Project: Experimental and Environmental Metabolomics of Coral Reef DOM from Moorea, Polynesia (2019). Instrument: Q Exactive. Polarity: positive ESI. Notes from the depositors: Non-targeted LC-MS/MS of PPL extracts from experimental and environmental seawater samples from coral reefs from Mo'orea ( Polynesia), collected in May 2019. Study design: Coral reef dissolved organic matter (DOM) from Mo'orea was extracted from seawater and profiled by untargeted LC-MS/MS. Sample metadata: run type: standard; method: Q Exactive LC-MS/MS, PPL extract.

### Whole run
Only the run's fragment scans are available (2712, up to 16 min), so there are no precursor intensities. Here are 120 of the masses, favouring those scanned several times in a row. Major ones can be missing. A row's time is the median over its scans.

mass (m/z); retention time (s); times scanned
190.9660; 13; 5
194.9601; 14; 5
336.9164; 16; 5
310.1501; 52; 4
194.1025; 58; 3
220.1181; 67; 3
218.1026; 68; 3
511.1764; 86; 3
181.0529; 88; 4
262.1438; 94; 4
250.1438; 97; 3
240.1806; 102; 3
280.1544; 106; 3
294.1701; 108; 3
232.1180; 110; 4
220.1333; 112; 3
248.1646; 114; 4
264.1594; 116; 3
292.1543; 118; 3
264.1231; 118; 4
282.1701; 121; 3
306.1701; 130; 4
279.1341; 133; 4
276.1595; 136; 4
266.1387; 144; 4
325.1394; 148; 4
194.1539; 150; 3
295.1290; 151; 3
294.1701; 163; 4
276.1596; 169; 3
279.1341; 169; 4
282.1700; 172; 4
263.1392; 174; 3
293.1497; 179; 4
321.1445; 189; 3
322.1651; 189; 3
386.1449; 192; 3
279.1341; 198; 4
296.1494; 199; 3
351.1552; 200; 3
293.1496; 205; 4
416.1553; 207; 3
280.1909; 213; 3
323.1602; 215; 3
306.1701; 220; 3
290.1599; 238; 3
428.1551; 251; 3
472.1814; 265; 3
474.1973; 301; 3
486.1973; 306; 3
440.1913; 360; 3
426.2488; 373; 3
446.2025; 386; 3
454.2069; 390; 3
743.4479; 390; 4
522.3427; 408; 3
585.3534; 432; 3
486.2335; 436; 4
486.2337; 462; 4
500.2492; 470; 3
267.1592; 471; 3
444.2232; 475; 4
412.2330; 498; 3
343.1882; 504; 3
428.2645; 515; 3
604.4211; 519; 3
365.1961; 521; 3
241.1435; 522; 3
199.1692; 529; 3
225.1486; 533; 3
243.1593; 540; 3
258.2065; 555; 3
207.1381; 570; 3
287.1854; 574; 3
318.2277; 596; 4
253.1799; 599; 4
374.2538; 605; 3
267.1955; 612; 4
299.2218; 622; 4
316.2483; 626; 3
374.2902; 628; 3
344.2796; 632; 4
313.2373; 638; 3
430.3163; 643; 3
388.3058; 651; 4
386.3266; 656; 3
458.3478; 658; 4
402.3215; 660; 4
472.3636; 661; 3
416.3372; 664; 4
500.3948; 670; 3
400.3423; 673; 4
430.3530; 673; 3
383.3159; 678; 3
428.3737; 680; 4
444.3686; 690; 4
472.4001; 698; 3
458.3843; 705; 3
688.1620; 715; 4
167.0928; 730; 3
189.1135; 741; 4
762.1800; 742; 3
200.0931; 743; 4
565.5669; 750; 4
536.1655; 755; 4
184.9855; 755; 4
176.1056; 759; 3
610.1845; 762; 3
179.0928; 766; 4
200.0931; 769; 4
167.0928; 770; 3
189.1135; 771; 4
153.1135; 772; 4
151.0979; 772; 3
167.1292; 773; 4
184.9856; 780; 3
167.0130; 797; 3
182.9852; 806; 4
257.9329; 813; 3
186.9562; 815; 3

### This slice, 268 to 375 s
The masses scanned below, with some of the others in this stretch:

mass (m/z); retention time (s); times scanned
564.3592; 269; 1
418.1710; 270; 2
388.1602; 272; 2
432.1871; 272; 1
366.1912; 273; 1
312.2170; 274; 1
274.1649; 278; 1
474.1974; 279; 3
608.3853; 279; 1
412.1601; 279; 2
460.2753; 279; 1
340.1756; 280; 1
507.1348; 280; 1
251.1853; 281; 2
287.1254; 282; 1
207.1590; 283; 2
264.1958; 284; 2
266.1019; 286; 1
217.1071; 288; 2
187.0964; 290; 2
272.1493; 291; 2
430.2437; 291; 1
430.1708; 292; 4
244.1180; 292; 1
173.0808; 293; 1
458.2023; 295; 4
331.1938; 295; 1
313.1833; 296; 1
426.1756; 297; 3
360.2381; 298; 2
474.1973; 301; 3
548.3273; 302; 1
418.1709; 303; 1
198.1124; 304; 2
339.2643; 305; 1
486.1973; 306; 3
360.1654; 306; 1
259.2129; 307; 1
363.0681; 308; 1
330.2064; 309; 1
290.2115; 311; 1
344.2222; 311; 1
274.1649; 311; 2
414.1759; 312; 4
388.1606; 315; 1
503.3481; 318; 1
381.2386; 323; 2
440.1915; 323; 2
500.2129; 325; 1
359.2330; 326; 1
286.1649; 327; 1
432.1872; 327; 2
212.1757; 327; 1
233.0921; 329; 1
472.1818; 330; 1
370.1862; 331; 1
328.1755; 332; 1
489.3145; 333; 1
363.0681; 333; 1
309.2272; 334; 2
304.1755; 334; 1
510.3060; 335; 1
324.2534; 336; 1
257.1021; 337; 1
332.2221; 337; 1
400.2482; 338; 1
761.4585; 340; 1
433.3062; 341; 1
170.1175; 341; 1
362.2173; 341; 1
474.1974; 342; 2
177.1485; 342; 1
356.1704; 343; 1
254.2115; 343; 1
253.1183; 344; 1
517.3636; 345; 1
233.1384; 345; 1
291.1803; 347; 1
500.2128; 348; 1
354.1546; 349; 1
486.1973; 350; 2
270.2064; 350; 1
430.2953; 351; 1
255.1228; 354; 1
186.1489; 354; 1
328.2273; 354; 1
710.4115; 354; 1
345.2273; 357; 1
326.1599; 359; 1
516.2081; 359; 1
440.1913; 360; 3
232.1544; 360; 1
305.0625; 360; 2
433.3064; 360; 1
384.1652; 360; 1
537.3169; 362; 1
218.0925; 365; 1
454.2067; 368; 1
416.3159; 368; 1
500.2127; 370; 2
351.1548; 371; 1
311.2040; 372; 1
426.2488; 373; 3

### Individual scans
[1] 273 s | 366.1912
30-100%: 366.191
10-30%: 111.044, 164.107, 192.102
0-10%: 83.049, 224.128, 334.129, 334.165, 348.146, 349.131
Ion formula C19H28NO6+; adduct and structure open. Confidence 0.91.
Peaks: 83.049 C5H7O+ | 111.044 C6H7O2+ | 164.107 C10H14NO+ | 192.102 C11H14NO2+ | 224.128 C12H18NO3+ | 334.165 C18H24NO5+ loss of CH4O | 366.191 precursor

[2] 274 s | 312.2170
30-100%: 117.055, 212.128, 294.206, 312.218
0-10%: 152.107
Ion formula C17H30NO4+; adduct and structure open. Confidence 0.99.
Peaks: 117.055 C5H9O3+ | 152.107 C9H14NO+ | 212.128 C11H18NO3+ | 294.206 C17H28NO3+ loss of H2O | 312.218 precursor

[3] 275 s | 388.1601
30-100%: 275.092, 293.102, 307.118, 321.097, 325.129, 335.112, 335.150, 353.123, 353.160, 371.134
Ion formula C17H26NO9+; adduct and structure open. Confidence 1.00. Likely class: Prenol lipids.
Peaks: 275.092 C15H15O5+ | 293.102 C15H17O6+ | 307.118 C16H19O6+ | 321.097 C16H17O7+ | 325.129 C16H21O7+ loss of CH5NO2 | 335.112 C17H19O7+ loss of 2 H2O + NH3 | 353.123 C17H21O8+ loss of H2O + NH3 | 371.134 C17H23O9+ loss of NH3

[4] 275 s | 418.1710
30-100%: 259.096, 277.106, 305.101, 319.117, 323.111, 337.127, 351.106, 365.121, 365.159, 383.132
C18H28NO10+; most likely C18H24O10 as [M+NH4]+. No structure assigned.

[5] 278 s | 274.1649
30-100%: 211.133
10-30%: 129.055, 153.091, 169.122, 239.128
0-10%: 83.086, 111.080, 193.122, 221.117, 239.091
C13H24NO5+; most likely C13H20O5 as [M+NH4]+. No structure assigned. Confidence 0.94.
Peaks: 83.086 C6H11+ | 111.080 C7H11O+ | 129.055 C6H9O3+ | 153.091 C9H13O2+ | 169.122 C10H17O2+ | 193.122 C12H17O2+ | 211.133 C12H19O3+ loss of CH5NO2 | 221.117 C13H17O3+ loss of 2 H2O + NH3 | 239.128 C13H19O4+ loss of H2O + NH3

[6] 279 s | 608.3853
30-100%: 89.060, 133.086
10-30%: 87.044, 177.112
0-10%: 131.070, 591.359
Formula C26H54O14, ion [M+NH4]+. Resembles HO-PEG13-OH (OCCOCCOCCOCCOCCOCCOCCOCCOCCOCCOCCOCCOCCO) but not peak for peak; possibly an isomer.
Peaks: 87.044 C4H7O2+ | 89.060 C4H9O2+ | 133.086 C6H13O3+ | 177.112 C8H17O4+

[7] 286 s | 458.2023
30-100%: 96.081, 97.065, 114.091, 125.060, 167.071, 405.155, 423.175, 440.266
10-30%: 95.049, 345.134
Ion formula C21H32NO10+; adduct and structure open. Confidence 0.91.
Peaks: 95.049 C6H7O+ | 97.065 C6H9O+ | 125.060 C7H9O2+ | 167.071 C9H11O3+ | 345.134 C19H21O6+ | 405.155 C21H25O8+ loss of 2 H2O + NH3

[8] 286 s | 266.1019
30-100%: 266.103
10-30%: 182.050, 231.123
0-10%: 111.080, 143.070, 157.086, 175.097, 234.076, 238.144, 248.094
Neutral losses: CH4O to 234.076. By mass alone: 157.086 C8H13O3+, 143.070 C7H11O3+, 111.080 C7H11O+. Formula: undetermined. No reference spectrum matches.

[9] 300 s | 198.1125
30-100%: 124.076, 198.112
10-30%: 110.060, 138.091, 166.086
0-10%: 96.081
C10H16NO3+; most likely C10H15NO3 as [M+H]+. No structure assigned. Confidence 0.73.
Peaks: 96.081 C6H10N+ | 110.060 C6H8NO+ loss of C4H8O2 | 124.076 C7H10NO+ loss of C3H6O2 | 138.091 C8H12NO+ loss of C2H4O2 | 166.086 C9H12NO2+ loss of CH4O | 198.112 precursor

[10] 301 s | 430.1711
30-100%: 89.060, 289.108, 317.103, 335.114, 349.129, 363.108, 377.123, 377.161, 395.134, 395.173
C19H28NO10+; most likely C19H24O10 as [M+NH4]+. No structure assigned. Confidence 0.97.
Peaks: 89.060 C4H9O2+ | 289.108 C16H17O5+ | 349.129 C18H21O7+ | 363.108 C18H19O8+ | 377.123 C19H21O8+ loss of 2 H2O + NH3 | 395.134 C19H23O9+ loss of H2O + NH3

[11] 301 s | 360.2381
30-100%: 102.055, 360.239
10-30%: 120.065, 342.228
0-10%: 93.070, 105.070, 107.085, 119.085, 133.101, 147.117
C18H34NO6+; most likely C18H33NO6 as [M+H]+. No structure assigned. Confidence 0.95.
Peaks: 93.070 C7H9+ | 102.055 C4H8NO2+ | 105.070 C8H9+ | 107.085 C8H11+ | 119.085 C9H11+ | 120.065 C4H10NO3+ | 133.101 C10H13+ | 147.117 C11H15+ | 342.228 C18H32NO5+ loss of H2O | 360.239 precursor

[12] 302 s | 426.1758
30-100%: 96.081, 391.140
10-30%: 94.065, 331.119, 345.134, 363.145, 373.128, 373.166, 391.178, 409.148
Ion formula C20H28NO9+; adduct and structure open. Confidence 0.91.
Peaks: 331.119 C18H19O6+ | 345.134 C19H21O6+ | 363.145 C19H23O7+ loss of CH5NO2 | 373.128 C20H21O7+ loss of 2 H2O + NH3 | 391.140 C20H23O8+ loss of H2O + NH3

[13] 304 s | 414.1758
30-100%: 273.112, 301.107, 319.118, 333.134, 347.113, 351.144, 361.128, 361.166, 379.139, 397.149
C19H28NO9+; most likely C19H24O9 as [M+NH4]+. No structure assigned. Confidence 0.96.
Peaks: 273.112 C16H17O4+ | 301.107 C17H17O5+ | 319.118 C17H19O6+ | 333.134 C18H21O6+ | 347.113 C18H19O7+ | 351.144 C18H23O7+ loss of CH5NO2 | 361.128 C19H21O7+ loss of 2 H2O + NH3 | 379.139 C19H23O8+ loss of H2O + NH3 | 397.149 C19H25O9+ loss of NH3

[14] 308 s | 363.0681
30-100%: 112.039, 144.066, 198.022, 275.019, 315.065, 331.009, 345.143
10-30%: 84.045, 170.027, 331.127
C13H19N2O6S2+; most likely C13H18N2O6S2 as [M+H]+. No structure assigned. Confidence 0.82.
Peaks: 84.045 C4H6NO+ | 112.039 C5H6NO2+ | 144.066 C6H10NO3+ | 170.027 C7H8NO2S+ | 198.022 C8H8NO3S+ | 315.065 C12H15N2O6S+ loss of CH4S

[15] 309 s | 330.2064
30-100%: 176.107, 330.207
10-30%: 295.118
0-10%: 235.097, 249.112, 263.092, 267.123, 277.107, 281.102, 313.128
Ranked ion formulas (unconfirmed): C20H28NO3+ 0.20. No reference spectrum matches.

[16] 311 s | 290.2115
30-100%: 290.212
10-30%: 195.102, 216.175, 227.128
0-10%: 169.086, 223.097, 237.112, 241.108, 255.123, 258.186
Ion formula probably C18H28NO2+.

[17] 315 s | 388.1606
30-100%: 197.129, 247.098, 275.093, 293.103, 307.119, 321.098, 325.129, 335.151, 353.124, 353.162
C17H26NO9+; most likely C17H22O9 as [M+NH4]+. No structure assigned.

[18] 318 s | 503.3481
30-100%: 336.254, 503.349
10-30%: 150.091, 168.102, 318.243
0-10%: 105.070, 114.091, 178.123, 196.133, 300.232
Ion formula C29H47N2O5+; adduct and structure open. Confidence 0.97.
Peaks: 105.070 C8H9+ | 114.091 C6H12NO+ | 150.091 C9H12NO+ | 168.102 C9H14NO2+ | 178.123 C11H16NO+ | 196.133 C11H18NO2+ | 300.232 C20H30NO+ | 318.243 C20H32NO2+ | 336.254 C20H34NO3+ | 503.349 precursor

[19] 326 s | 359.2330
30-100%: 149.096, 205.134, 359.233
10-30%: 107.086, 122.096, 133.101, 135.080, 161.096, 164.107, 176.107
Ion formula C21H31N2O3+; adduct and structure open. Confidence 0.93.
Peaks: 107.086 C8H11+ | 122.096 C8H12N+ | 133.101 C10H13+ | 135.080 C9H11O+ | 149.096 C10H13O+ | 161.096 C11H13O+ | 164.107 C10H14NO+ | 176.107 C11H14NO+ | 205.134 C12H17N2O+ | 359.233 precursor

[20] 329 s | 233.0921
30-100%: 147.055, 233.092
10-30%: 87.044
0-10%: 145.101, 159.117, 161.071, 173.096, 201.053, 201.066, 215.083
C12H13N2O3+; most likely C12H12N2O3 as [M+H]+. No structure assigned. Confidence 0.96.
Peaks: 87.044 C4H7O2+ | 147.055 C8H7N2O+ loss of C4H6O2 | 161.071 C9H9N2O+ loss of C3H4O2 | 201.066 C11H9N2O2+ loss of CH4O | 233.092 precursor
Structure candidates for C12H12N2O3 [M+H]+, most likely first: methyl 3-(4-oxoquinazolin-3-yl)propanoate, COC(=O)CCn1cnc2ccccc2c1=O (23%) | other (77%)

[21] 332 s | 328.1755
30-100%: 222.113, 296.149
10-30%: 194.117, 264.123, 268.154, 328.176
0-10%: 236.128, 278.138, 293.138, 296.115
Ion formula C16H26NO6+; adduct and structure open. Confidence 1.00.
Peaks: 194.117 C11H16NO2+ | 222.113 C12H16NO3+ | 236.128 C13H18NO3+ loss of C3H8O3 | 264.123 C14H18NO4+ | 268.154 C14H22NO4+ loss of C2H4O2 | 278.138 C15H20NO4+ | 293.138 C16H21O5+ loss of H2O + NH3 | 296.149 C15H22NO5+ loss of CH4O | 328.176 precursor

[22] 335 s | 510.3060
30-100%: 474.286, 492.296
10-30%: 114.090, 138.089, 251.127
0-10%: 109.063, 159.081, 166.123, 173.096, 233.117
C27H44NO8+; most likely C27H43NO8 as [M+H]+. No structure assigned. Confidence 0.78.
Peaks: 159.081 C11H11O+ | 173.096 C12H13O+ | 233.117 C14H17O3+ | 251.127 C14H19O4+ | 474.286 C27H40NO6+ loss of 2 H2O | 492.296 C27H42NO7+ loss of H2O

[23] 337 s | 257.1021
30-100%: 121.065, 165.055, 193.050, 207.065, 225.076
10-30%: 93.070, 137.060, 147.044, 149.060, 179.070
C12H17O6+; most likely C12H16O6 as [M+H]+. No structure assigned. Confidence 0.99.
Peaks: 93.070 C7H9+ | 121.065 C8H9O+ | 137.060 C8H9O2+ | 147.044 C9H7O2+ | 149.060 C9H9O2+ | 165.055 C9H9O3+ loss of C3H8O3 | 179.070 C10H11O3+ loss of C2H6O3 | 193.050 C10H9O4+ | 207.065 C11H11O4+ | 225.076 C11H13O5+ loss of CH4O

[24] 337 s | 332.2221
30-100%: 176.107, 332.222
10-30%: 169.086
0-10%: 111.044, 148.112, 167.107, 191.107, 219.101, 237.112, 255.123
Ion formula C20H30NO3+; adduct and structure open. Confidence 0.91.
Peaks: 111.044 C6H7O2+ | 148.112 C10H14N+ | 167.107 C10H15O2+ | 169.086 C9H13O3+ | 176.107 C11H14NO+ | 191.107 C12H15O2+ | 219.101 C13H15O3+ | 332.222 precursor

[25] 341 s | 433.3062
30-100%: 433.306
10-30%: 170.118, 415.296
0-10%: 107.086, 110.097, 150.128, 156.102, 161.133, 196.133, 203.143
Ion formula C25H41N2O4+; adduct and structure open. Confidence 0.99.
Peaks: 107.086 C8H11+ | 110.097 C7H12N+ | 150.128 C10H16N+ | 156.102 C8H14NO2+ | 161.133 C12H17+ | 170.118 C9H16NO2+ | 196.133 C11H18NO2+ | 203.143 C14H19O+ | 415.296 C25H39N2O3+ loss of H2O | 433.306 precursor

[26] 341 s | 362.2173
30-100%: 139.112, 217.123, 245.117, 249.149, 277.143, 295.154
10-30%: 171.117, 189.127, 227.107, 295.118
C17H32NO7+; most likely C17H28O7 as [M+NH4]+. No structure assigned. Confidence 0.99.
Peaks: 139.112 C9H15O+ | 171.117 C13H15+ | 189.127 C13H17O+ | 217.123 C14H17O2+ | 245.117 C15H17O3+ | 249.149 C15H21O3+ | 277.143 C16H21O4+ | 295.154 C16H23O5+

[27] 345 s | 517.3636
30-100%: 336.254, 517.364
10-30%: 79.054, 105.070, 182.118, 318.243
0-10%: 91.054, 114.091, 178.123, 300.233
Ion formula C30H49N2O5+; adduct and structure open. Confidence 0.99.
Peaks: 79.054 C6H7+ | 91.054 C7H7+ | 105.070 C8H9+ | 114.091 C6H12NO+ | 178.123 C11H16NO+ | 182.118 C10H16NO2+ | 300.233 C20H30NO+ | 318.243 C20H32NO2+ | 336.254 C20H34NO3+ | 517.364 precursor

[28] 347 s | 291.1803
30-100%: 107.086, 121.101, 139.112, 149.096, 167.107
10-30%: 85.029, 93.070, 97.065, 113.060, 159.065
C14H27O6+; most likely C14H26O6 as [M+H]+. No structure assigned. Confidence 0.88.
Peaks: 85.029 C4H5O2+ | 93.070 C7H9+ | 97.065 C6H9O+ | 107.086 C8H11+ | 113.060 C6H9O2+ | 121.101 C9H13+ | 139.112 C9H15O+ | 149.096 C10H13O+ | 159.065 C7H11O4+

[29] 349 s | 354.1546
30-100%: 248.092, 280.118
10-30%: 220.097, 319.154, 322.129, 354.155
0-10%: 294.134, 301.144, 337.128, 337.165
Ion formula C17H24NO7+; adduct and structure open. Confidence 0.95.
Peaks: 220.097 C12H14NO3+ | 248.092 C13H14NO4+ | 280.118 C14H18NO5+ loss of C3H6O2 | 294.134 C15H20NO5+ loss of C2H4O2 | 322.129 C16H20NO6+ loss of CH4O | 337.128 C17H21O7+ loss of NH3 | 354.155 precursor

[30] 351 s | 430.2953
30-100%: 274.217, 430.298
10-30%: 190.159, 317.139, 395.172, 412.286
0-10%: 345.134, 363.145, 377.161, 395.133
Ion formula probably C26H40NO4+.

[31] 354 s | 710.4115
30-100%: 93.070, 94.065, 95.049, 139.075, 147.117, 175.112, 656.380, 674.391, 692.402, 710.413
Ion formula C37H60NO12+; adduct and structure open. Confidence 0.97.
Peaks: 93.070 C7H9+ | 94.065 C6H8N+ | 95.049 C6H7O+ | 139.075 C8H11O2+ | 147.117 C11H15+ | 175.112 C12H15O+ | 656.380 C37H54NO9+ loss of 3 H2O | 674.391 C37H56NO10+ loss of 2 H2O | 692.402 C37H58NO11+ loss of H2O | 710.413 precursor

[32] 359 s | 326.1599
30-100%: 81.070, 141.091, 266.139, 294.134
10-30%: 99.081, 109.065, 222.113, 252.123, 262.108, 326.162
Ion formula C16H24NO6+; adduct and structure open. Confidence 1.00.
Peaks: 81.070 C6H9+ | 99.081 C6H11O+ | 109.065 C7H9O+ | 141.091 C8H13O2+ | 222.113 C12H16NO3+ | 252.123 C13H18NO4+ loss of C3H6O2 | 262.108 C14H16NO4+ | 266.139 C14H20NO4+ loss of C2H4O2 | 294.134 C15H20NO5+ loss of CH4O | 326.162 precursor

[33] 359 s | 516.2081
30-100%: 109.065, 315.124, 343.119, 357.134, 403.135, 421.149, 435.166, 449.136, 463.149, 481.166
Ion formula C23H34NO12+; adduct and structure open. Confidence 1.00.
Peaks: 109.065 C7H9O+ | 357.134 C20H21O6+ | 421.149 C21H25O9+ | 435.166 C22H27O9+

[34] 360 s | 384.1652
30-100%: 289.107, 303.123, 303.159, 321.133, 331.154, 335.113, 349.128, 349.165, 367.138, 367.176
Ion formula C18H26NO8+; adduct and structure open. Confidence 0.99.
Peaks: 289.107 C16H17O5+ | 303.123 C17H19O5+ | 321.133 C17H21O6+ loss of CH5NO2 | 335.113 C17H19O7+ | 349.128 C18H21O7+ loss of H2O + NH3 | 367.138 C18H23O8+ loss of NH3

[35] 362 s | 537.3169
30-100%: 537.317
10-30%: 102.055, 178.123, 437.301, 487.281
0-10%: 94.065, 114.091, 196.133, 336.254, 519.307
Ion formula C28H45N2O8+; adduct and structure open. Confidence 0.98.
Peaks: 94.065 C6H8N+ | 102.055 C4H8NO2+ | 114.091 C6H12NO+ | 178.123 C11H16NO+ | 196.133 C11H18NO2+ | 336.254 C20H34NO3+ | 437.301 C24H41N2O5+ | 487.281 C27H39N2O6+ | 519.307 C28H43N2O7+ loss of H2O | 537.317 precursor

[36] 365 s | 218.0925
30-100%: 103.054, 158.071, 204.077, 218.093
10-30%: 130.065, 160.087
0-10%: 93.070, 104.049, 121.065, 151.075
C11H12N3O2+; most likely C11H11N3O2 as [M+H]+. No structure assigned. Confidence 0.96. Likely class: Diazanaphthalenes.
Peaks: 93.070 C7H9+ | 103.054 C8H7+ | 104.049 C7H6N+ | 121.065 C8H9O+ loss of C3H3N3O | 130.065 C9H8N+ loss of C2H4N2O2 | 151.075 C9H11O2+ loss of C2HN3 | 158.071 C9H8N3+ loss of C2H4O2 | 160.087 C9H10N3+ loss of C2H2O2 | 204.077 C10H10N3O2+ loss of CH2 | 218.093 precursor
Structure candidates for C11H11N3O2 [M+H]+, most likely first: COC(=O)c1nnc2cc(C)c(C)cc2n1 (in silico) (14%) | other (86%)

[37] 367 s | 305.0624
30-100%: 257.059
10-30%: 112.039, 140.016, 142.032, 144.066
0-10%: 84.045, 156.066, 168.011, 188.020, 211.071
Ion formula C11H17N2O4S2+; adduct and structure open. Confidence 0.91.
Peaks: 84.045 C4H6NO+ | 112.039 C5H6NO2+ | 140.016 C6H6NOS+ | 142.032 C6H8NOS+ | 144.066 C6H10NO3+ | 156.066 C7H10NO3+ | 168.011 C7H6NO2S+ | 188.020 C7H10NOS2+ | 211.071 C9H11N2O4+ loss of C2H6S2 | 257.059 C10H13N2O4S+ loss of CH4S

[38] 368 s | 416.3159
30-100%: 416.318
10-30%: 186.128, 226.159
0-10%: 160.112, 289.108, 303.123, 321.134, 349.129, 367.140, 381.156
Ion formula probably C26H42NO3+.

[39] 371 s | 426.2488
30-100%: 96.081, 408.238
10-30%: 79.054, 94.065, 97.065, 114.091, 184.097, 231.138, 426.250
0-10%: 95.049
Ion formula C22H36NO7+; adduct and structure open. Confidence 0.93.
Peaks: 79.054 C6H7+ | 94.065 C6H8N+ | 95.049 C6H7O+ | 96.081 C6H10N+ | 97.065 C6H9O+ | 114.091 C6H12NO+ | 184.097 C9H14NO3+ | 231.138 C15H19O2+ | 408.238 C22H34NO6+ loss of H2O | 426.250 precursor

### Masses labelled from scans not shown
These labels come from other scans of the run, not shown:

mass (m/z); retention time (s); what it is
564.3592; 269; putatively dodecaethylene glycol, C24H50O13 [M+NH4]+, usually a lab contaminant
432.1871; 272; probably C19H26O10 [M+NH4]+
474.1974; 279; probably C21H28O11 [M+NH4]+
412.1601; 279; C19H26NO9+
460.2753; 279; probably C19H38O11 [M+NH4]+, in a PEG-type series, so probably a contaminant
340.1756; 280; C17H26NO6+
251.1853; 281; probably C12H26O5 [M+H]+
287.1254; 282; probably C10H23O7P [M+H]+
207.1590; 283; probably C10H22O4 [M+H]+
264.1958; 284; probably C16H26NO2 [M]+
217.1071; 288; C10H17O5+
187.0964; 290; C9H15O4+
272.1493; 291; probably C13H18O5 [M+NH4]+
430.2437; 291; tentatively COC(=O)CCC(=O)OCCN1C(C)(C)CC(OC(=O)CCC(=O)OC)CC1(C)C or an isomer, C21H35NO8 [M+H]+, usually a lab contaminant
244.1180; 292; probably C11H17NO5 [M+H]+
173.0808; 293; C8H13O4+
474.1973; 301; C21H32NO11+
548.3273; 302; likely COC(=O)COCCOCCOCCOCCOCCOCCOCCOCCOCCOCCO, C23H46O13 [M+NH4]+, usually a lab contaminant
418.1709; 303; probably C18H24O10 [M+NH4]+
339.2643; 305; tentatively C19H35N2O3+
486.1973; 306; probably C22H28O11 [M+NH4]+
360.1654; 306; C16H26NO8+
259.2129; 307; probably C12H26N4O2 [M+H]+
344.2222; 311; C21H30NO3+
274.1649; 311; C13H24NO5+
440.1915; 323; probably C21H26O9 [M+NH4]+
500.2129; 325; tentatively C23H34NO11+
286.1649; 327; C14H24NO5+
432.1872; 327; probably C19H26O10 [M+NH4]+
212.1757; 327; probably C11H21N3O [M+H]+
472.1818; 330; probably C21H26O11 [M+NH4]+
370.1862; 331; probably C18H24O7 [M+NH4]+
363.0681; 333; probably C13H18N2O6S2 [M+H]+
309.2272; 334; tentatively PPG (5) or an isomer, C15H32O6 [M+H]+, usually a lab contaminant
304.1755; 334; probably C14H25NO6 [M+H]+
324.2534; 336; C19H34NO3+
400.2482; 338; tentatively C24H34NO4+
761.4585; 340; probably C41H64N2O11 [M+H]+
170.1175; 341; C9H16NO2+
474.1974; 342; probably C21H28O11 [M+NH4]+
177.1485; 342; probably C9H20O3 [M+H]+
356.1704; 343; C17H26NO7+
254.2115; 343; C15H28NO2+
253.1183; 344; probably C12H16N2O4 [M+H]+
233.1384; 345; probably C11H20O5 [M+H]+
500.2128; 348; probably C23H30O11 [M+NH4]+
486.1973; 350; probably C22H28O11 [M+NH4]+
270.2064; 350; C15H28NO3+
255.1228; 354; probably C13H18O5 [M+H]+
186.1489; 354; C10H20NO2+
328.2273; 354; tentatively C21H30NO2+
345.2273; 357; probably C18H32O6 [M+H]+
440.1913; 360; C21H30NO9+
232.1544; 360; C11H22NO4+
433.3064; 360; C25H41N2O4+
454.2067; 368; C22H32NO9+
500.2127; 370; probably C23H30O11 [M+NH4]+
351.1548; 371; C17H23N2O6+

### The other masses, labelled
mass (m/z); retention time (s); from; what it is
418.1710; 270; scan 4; probably C18H24O10 [M+NH4]+
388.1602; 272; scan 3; C17H26NO9+
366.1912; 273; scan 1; C19H28NO6+
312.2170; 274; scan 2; C17H30NO4+
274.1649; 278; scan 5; probably C13H20O5 [M+NH4]+
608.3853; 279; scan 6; tentatively HO-PEG13-OH or an isomer, C26H54O14 [M+NH4]+, usually a lab contaminant
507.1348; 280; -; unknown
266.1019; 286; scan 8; unknown
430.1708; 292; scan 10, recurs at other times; probably C19H24O10 [M+NH4]+ (perhaps background, or a peak's tail)
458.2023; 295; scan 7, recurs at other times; C21H32NO10+ (perhaps background, or a peak's tail)
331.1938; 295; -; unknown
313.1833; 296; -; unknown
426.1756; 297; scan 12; C20H28NO9+
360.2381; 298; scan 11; probably C18H33NO6 [M+H]+
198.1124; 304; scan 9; probably C10H15NO3 [M+H]+
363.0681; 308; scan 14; probably C13H18N2O6S2 [M+H]+
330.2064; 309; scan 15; unknown
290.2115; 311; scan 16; tentatively C18H28NO2+
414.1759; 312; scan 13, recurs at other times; probably C19H24O9 [M+NH4]+ (perhaps background, or a peak's tail)
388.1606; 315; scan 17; probably C17H22O9 [M+NH4]+
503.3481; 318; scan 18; C29H47N2O5+
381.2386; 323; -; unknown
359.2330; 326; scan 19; C21H31N2O3+
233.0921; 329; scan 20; probably C12H12N2O3 [M+H]+
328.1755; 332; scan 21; C16H26NO6+
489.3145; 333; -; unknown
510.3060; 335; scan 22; probably C27H43NO8 [M+H]+
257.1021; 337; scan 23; probably C12H16O6 [M+H]+
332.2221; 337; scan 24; C20H30NO3+
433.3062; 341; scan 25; C25H41N2O4+
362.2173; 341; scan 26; probably C17H28O7 [M+NH4]+
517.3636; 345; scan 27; C30H49N2O5+
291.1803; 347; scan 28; probably C14H26O6 [M+H]+
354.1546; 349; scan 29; C17H24NO7+
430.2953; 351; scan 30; tentatively C26H40NO4+
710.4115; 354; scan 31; C37H60NO12+
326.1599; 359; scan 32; C16H24NO6+
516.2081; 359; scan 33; C23H34NO12+
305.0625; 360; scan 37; C11H17N2O4S2+
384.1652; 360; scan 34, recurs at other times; C18H26NO8+ (perhaps background, or a peak's tail)
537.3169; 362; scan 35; C28H45N2O8+
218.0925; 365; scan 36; probably C11H11N3O2 [M+H]+
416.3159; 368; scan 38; tentatively C26H42NO3+
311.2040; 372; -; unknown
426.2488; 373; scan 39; C22H36NO7+